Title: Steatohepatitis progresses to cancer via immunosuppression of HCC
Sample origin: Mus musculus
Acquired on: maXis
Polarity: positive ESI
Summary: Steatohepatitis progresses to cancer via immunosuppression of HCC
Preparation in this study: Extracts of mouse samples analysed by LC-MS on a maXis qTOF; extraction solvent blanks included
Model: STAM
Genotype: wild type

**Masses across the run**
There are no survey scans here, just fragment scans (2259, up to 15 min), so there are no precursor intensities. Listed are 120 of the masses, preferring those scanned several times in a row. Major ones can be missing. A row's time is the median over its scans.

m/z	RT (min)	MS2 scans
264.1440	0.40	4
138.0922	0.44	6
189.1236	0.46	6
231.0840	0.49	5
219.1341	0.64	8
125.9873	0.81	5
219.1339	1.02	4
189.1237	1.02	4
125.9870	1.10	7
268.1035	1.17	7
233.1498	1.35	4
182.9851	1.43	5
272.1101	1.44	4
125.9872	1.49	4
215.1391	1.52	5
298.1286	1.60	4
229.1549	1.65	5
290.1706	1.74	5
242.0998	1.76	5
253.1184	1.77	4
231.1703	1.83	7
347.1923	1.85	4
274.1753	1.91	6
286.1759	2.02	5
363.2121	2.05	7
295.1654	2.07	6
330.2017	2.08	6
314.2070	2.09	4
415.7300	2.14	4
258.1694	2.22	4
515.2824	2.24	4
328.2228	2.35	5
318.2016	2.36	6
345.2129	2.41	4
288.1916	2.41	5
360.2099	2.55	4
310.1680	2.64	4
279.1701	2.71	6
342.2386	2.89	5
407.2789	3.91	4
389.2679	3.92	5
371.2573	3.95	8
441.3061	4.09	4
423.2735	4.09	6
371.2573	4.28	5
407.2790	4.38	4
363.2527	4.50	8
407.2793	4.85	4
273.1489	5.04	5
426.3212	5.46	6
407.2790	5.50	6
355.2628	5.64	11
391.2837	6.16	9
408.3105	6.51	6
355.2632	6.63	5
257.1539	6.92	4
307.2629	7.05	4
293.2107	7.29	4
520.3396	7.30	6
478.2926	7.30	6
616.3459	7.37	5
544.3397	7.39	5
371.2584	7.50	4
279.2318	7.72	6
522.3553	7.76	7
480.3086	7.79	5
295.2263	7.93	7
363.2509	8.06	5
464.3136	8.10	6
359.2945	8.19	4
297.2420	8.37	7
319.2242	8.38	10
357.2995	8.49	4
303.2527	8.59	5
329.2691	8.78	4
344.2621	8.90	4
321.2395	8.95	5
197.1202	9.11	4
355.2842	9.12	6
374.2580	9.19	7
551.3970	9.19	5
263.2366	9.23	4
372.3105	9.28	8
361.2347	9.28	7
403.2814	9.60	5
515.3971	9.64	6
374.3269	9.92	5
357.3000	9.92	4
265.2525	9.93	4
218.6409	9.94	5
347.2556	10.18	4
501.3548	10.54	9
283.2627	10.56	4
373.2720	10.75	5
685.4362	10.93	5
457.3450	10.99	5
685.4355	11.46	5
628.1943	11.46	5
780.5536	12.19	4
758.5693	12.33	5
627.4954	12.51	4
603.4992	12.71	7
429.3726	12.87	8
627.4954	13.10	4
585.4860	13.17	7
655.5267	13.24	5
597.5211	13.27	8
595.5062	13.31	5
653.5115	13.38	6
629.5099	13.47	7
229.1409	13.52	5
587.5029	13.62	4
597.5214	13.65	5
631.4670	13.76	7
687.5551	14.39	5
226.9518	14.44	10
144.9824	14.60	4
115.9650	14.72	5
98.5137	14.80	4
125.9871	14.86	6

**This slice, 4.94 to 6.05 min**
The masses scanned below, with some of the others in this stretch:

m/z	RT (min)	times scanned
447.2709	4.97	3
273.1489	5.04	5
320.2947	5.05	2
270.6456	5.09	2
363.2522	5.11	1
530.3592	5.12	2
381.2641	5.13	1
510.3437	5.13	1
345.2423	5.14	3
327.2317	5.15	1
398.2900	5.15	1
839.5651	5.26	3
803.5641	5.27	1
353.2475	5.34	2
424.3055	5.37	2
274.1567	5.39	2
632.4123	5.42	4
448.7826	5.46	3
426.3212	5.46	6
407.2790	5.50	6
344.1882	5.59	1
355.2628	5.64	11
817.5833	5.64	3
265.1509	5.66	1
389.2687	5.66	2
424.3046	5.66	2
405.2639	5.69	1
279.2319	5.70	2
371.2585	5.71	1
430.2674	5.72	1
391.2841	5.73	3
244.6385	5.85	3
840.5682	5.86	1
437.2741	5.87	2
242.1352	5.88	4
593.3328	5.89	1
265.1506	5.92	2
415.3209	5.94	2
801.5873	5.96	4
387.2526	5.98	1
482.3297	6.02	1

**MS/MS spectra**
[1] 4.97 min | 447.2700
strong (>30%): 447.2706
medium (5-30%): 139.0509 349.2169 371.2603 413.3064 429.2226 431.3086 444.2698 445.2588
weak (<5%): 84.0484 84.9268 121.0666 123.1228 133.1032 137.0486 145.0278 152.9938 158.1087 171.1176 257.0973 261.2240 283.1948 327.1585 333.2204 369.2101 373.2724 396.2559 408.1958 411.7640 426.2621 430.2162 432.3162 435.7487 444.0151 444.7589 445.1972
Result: Neutral losses: C2H2O3 to 373.2724. By mass alone: 171.1176 C13H15+, 139.0509 C6H7N2O2+.

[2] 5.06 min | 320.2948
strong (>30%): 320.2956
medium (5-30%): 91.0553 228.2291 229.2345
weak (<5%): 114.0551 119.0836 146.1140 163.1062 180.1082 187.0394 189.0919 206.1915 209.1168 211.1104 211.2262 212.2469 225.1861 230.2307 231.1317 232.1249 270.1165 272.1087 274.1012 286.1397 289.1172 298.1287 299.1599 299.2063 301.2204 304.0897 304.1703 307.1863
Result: Ion formula probably C21H38NO+.

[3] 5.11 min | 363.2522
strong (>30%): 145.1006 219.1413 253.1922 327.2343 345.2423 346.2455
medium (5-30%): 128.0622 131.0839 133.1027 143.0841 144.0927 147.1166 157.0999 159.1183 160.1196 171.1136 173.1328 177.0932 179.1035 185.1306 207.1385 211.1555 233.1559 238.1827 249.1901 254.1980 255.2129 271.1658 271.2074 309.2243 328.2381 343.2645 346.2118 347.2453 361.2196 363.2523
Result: The ion is C22H35O4+. A better scan would help confirm this.
Peaks:
- 128.0622 C10H8+•
- 133.1027 C10H13+
- 147.1166 C11H15+
- 159.1183 C12H15+
- 173.1328 C13H17+ (C9H18O4 lost)
- 207.1385 C13H19O2+ (C9H16O2 lost)
- 271.2074 C19H27O+ (C3H8O3 lost)
- 327.2343 C22H31O2+ (2 H2O lost)
- 345.2423 C22H33O3+ (H2O lost)
- 363.2523 precursor

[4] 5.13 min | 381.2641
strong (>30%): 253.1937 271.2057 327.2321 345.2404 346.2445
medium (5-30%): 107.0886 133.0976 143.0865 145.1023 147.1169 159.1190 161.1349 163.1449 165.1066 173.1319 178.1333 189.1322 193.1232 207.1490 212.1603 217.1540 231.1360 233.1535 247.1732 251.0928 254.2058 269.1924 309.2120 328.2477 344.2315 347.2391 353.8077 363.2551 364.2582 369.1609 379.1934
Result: C22H37O5+; most likely C22H36O5 as [M+H]+. No structure assigned.

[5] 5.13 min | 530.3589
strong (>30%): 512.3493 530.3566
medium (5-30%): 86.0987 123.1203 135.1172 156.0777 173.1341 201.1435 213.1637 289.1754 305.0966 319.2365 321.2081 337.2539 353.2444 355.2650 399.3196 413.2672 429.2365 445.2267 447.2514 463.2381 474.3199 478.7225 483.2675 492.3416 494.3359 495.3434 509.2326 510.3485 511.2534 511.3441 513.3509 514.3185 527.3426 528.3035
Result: Neutral losses: H2O to 512.3493. By mass alone: 135.1172 C10H15+.

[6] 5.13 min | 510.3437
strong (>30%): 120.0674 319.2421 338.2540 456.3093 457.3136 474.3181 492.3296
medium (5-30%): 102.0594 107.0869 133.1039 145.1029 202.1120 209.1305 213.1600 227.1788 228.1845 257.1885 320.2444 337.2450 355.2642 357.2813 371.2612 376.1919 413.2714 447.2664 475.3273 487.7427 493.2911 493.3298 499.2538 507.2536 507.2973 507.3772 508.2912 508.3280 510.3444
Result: The ion is C28H48NO7+.

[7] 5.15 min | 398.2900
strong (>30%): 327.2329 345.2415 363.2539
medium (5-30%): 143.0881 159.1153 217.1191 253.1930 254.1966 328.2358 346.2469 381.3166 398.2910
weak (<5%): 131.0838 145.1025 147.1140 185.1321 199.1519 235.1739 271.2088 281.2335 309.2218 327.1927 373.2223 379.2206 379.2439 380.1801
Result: Elutes with scan 4, and the two masses fit one molecule, C22H36O5, as [M+H]+ there and [M+NH4]+ here. The ion is then C22H40NO5+.
Peaks:
- 145.1025 C11H13+
- 327.2329 C22H31O2+
- 363.2539 C22H35O4+ (H2O + NH3 lost)
- 398.2910 precursor
Structure candidates for C22H36O5 [M+NH4]+, most likely first:
- 11% Bisnorcholic acid, CC(C(=O)O)C1CCC2C3C(O)CC4CC(O)CCC4(C)C3CC(O)C12C
- 3% Dinoravicholic acid, CC(C(=O)O)C1C(O)CC2C3C(O)CC4CC(O)CCC4(C)C3CCC21C
- 86% other

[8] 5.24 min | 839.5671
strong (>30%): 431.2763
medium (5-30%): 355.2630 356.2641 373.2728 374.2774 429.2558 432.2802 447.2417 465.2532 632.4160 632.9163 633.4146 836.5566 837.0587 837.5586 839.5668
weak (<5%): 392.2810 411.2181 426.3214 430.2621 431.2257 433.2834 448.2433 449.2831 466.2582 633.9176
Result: The ion is C48H80NaO10+. Likely class: Steroids and steroid derivatives.
Peaks:
- 373.2728 C22H38NaO3+
- 411.2181 C25H31O5+
- 431.2763 C33H35+
- 633.4146 C38H58NaO6+
- 839.5668 precursor

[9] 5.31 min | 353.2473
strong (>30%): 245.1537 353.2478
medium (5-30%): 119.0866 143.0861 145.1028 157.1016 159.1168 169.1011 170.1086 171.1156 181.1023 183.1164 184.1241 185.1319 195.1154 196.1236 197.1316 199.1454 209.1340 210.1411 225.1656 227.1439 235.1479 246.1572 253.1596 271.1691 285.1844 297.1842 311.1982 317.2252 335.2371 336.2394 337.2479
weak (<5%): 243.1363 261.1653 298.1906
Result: The ion is C24H33O2+.

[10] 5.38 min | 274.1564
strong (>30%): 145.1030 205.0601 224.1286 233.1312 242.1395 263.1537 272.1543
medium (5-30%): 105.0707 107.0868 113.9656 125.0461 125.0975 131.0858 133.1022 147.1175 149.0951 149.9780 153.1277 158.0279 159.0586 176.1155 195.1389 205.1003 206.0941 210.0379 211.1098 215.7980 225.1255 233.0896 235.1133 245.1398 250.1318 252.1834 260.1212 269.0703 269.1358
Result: Neutral losses: C5H8 to 206.0941. By mass alone: 153.1277 C10H17O+, 147.1175 C11H15+, 133.1022 C10H13+, 131.0858 C10H11+, 105.0707 C8H9+.

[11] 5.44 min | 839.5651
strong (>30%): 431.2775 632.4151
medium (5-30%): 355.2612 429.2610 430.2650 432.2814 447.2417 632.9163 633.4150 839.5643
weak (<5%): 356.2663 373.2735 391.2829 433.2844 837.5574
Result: The ion is C48H80NaO10+. Likely class: Steroids and steroid derivatives.
Peaks:
- 355.2612 C22H36NaO2+
- 431.2775 C24H40NaO5+
- 633.4150 C38H58NaO6+
- 839.5643 precursor

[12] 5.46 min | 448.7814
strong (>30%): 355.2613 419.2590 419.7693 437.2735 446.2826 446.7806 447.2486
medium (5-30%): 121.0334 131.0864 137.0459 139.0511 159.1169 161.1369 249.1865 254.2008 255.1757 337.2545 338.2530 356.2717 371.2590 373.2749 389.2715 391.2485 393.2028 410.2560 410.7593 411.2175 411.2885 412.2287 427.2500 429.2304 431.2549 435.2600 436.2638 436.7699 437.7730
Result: By mass alone: 159.1169 C12H15+, 139.0511 C6H7N2O2+, 131.0864 C10H11+.

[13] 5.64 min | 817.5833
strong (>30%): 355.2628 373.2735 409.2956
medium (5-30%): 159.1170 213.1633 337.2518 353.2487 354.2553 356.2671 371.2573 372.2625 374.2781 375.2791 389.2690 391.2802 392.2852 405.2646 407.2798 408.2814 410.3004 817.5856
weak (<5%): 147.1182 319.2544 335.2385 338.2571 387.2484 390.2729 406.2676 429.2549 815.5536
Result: The ion is C48H81O10+. Likely class: Steroids and steroid derivatives.
Peaks:
- 147.1182 C11H15+
- 159.1170 C12H15+
- 353.2487 C24H33O2+
- 373.2735 C24H37O3+
- 389.2690 C24H37O4+
- 405.2646 C24H37O5+
- 407.2798 C24H39O5+
- 409.2956 C24H41O5+
- 817.5856 precursor

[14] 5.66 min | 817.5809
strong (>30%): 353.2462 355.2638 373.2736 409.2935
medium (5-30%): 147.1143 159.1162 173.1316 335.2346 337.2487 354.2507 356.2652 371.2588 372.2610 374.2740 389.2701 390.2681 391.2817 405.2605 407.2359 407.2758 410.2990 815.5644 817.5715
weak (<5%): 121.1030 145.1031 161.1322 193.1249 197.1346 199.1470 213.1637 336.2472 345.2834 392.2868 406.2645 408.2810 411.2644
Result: The ion is C48H81O10+. A better scan would help confirm this.
Peaks:
- 355.2638 C24H35O2+
- 371.2588 C24H35O3+
- 373.2736 C24H37O3+
- 389.2701 C24H37O4+
- 405.2605 C31H33+
- 407.2758 C31H35+

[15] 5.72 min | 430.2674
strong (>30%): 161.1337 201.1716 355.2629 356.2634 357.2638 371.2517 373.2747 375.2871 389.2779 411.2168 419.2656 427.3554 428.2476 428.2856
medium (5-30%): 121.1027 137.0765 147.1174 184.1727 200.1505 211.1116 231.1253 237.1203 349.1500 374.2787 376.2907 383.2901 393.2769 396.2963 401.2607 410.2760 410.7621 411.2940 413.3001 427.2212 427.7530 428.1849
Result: By mass alone: 161.1337 C12H17+, 147.1174 C11H15+.

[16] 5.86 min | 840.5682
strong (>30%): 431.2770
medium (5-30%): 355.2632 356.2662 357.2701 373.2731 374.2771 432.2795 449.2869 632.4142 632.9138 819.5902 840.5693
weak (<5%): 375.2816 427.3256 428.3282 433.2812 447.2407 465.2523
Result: Ion formula probably C48H80NaO10+. The selected precursor is its M+1 isotope peak.

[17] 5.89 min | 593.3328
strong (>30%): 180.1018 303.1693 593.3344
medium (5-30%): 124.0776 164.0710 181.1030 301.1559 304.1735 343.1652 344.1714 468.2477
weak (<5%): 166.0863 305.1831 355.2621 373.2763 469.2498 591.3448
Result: [M+H]+ of C33H44N4O6; best candidate, uncertain: Urobilinogen, CCC1=C(C)C(Cc2[nH]c(Cc3[nH]c(CC4NC(=O)C(C)=C4CC)c(C)c3CCC(=O)O)c(CCC(=O)O)c2C)NC1=O. Likely class: Tetrapyrroles and derivatives.
Peaks:
- 164.0710 C9H10NO2+
- 180.1018 C10H14NO2+
- 301.1559 C17H21N2O3+
- 343.1652 C19H23N2O4+
- 593.3344 precursor
Structure candidates for C33H44N4O6 [M+H]+, most likely first:
- 67% Urobilinogen, CCC1=C(C)C(Cc2[nH]c(Cc3[nH]c(CC4NC(=O)C(C)=C4CC)c(C)c3CCC(=O)O)c(CCC(=O)O)c2C)NC1=O
- 6% CCC1=C(C)C(Cc2[nH]c(Cc3[nH]c(CC4NC(=O)C(CC)=C4C)c(C)c3CCC(=O)O)c(CCC(=O)O)c2C)NC1=O
- 27% other

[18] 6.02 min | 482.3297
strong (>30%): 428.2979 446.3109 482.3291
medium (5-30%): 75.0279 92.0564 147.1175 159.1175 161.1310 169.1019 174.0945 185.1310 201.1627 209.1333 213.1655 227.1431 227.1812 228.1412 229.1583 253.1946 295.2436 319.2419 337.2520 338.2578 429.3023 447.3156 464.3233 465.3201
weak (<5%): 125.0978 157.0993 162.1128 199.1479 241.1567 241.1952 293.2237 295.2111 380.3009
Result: Tentatively CSCCNC(=O)CCC(C)C1CCC2C3C(O)CC4CC(O)CCC4(C)C3CC(O)C12C or a related isomer (C27H47NO4S, [M+H]+). Likely class: Steroids and steroid derivatives.
Peaks:
- 147.1175 C11H15+
- 159.1175 C12H15+
- 162.1128 C7H16NO3+
- 169.1019 C13H13+
- 174.0945 C8H16NOS+
- 209.1333 C16H17+
- 213.1655 C16H21+
- 227.1431 C16H19O+
- 227.1812 C17H23+
- 241.1952 C18H25+
- 295.2111 C18H31OS+ (C9H17NO3 lost)
- 319.2419 C24H31+
- 380.3009 C23H42NOS+ (C4H6O3 lost)
- 446.3109 C27H44NO2S+ (2 H2O lost)
- 482.3291 precursor
Structure candidates for C27H47NO4S [M+H]+, most likely first:
- 41% CSCCNC(=O)CCC(C)C1CCC2C3C(O)CC4CC(O)CCC4(C)C3CC(O)C12C
- 12% CSCCNC(=O)CCC(C)C1CCC2C3C(O)C(O)C4CC(O)CCC4(C)C3CCC12C
- 47% other

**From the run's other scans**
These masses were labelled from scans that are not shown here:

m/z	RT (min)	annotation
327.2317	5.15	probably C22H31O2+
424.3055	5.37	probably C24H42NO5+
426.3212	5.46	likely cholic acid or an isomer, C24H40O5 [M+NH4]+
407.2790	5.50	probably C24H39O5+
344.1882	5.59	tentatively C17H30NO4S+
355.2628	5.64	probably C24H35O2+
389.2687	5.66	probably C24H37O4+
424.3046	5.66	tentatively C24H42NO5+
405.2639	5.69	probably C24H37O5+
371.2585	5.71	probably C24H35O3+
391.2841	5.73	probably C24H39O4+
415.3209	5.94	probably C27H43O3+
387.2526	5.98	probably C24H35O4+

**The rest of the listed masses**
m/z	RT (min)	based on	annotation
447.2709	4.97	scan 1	not assigned
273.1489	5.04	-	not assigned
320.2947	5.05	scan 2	tentatively C21H38NO+
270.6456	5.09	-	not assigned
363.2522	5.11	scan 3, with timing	probably [M+H-H2O]+ of the molecule that gives 381.2641 (C22H36O5)
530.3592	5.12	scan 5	not assigned
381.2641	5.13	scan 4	probably C22H36O5 [M+H]+
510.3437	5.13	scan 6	probably C28H48NO7+
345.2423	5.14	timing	probably [M+H-2H2O]+ of the molecule that gives 381.2641 (C22H36O5)
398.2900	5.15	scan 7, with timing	probably [M+NH4]+ of the molecule that gives 381.2641 (C22H36O5)
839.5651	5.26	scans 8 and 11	C48H80NaO10+
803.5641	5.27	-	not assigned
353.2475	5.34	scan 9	probably C24H33O2+
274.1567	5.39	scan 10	not assigned
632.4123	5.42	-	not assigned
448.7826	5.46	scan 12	not assigned
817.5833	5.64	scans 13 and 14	C48H81O10+
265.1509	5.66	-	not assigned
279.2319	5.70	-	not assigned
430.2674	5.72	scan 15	not assigned
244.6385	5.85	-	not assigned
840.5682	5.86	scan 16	perhaps an isotope peak of C48H80NaO10+
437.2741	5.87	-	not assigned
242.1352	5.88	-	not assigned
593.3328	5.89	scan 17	tentatively Urobilinogen, C33H44N4O6 [M+H]+
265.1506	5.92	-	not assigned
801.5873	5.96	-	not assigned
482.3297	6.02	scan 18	tentatively CSCCNC(=O)CCC(C)C1CCC2C3C(O)CC4CC(O)CCC4(C)C3CC(O)C12C or an isomer, C27H47NO4S [M+H]+

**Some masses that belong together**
- At 5.13 min, 4 masses probably come from one molecule, C22H36O5: 381.2641 [M+H]+, 398.2900 [M+NH4]+, 363.2522 [M+H-H2O]+ and 345.2423 [M+H-2H2O]+.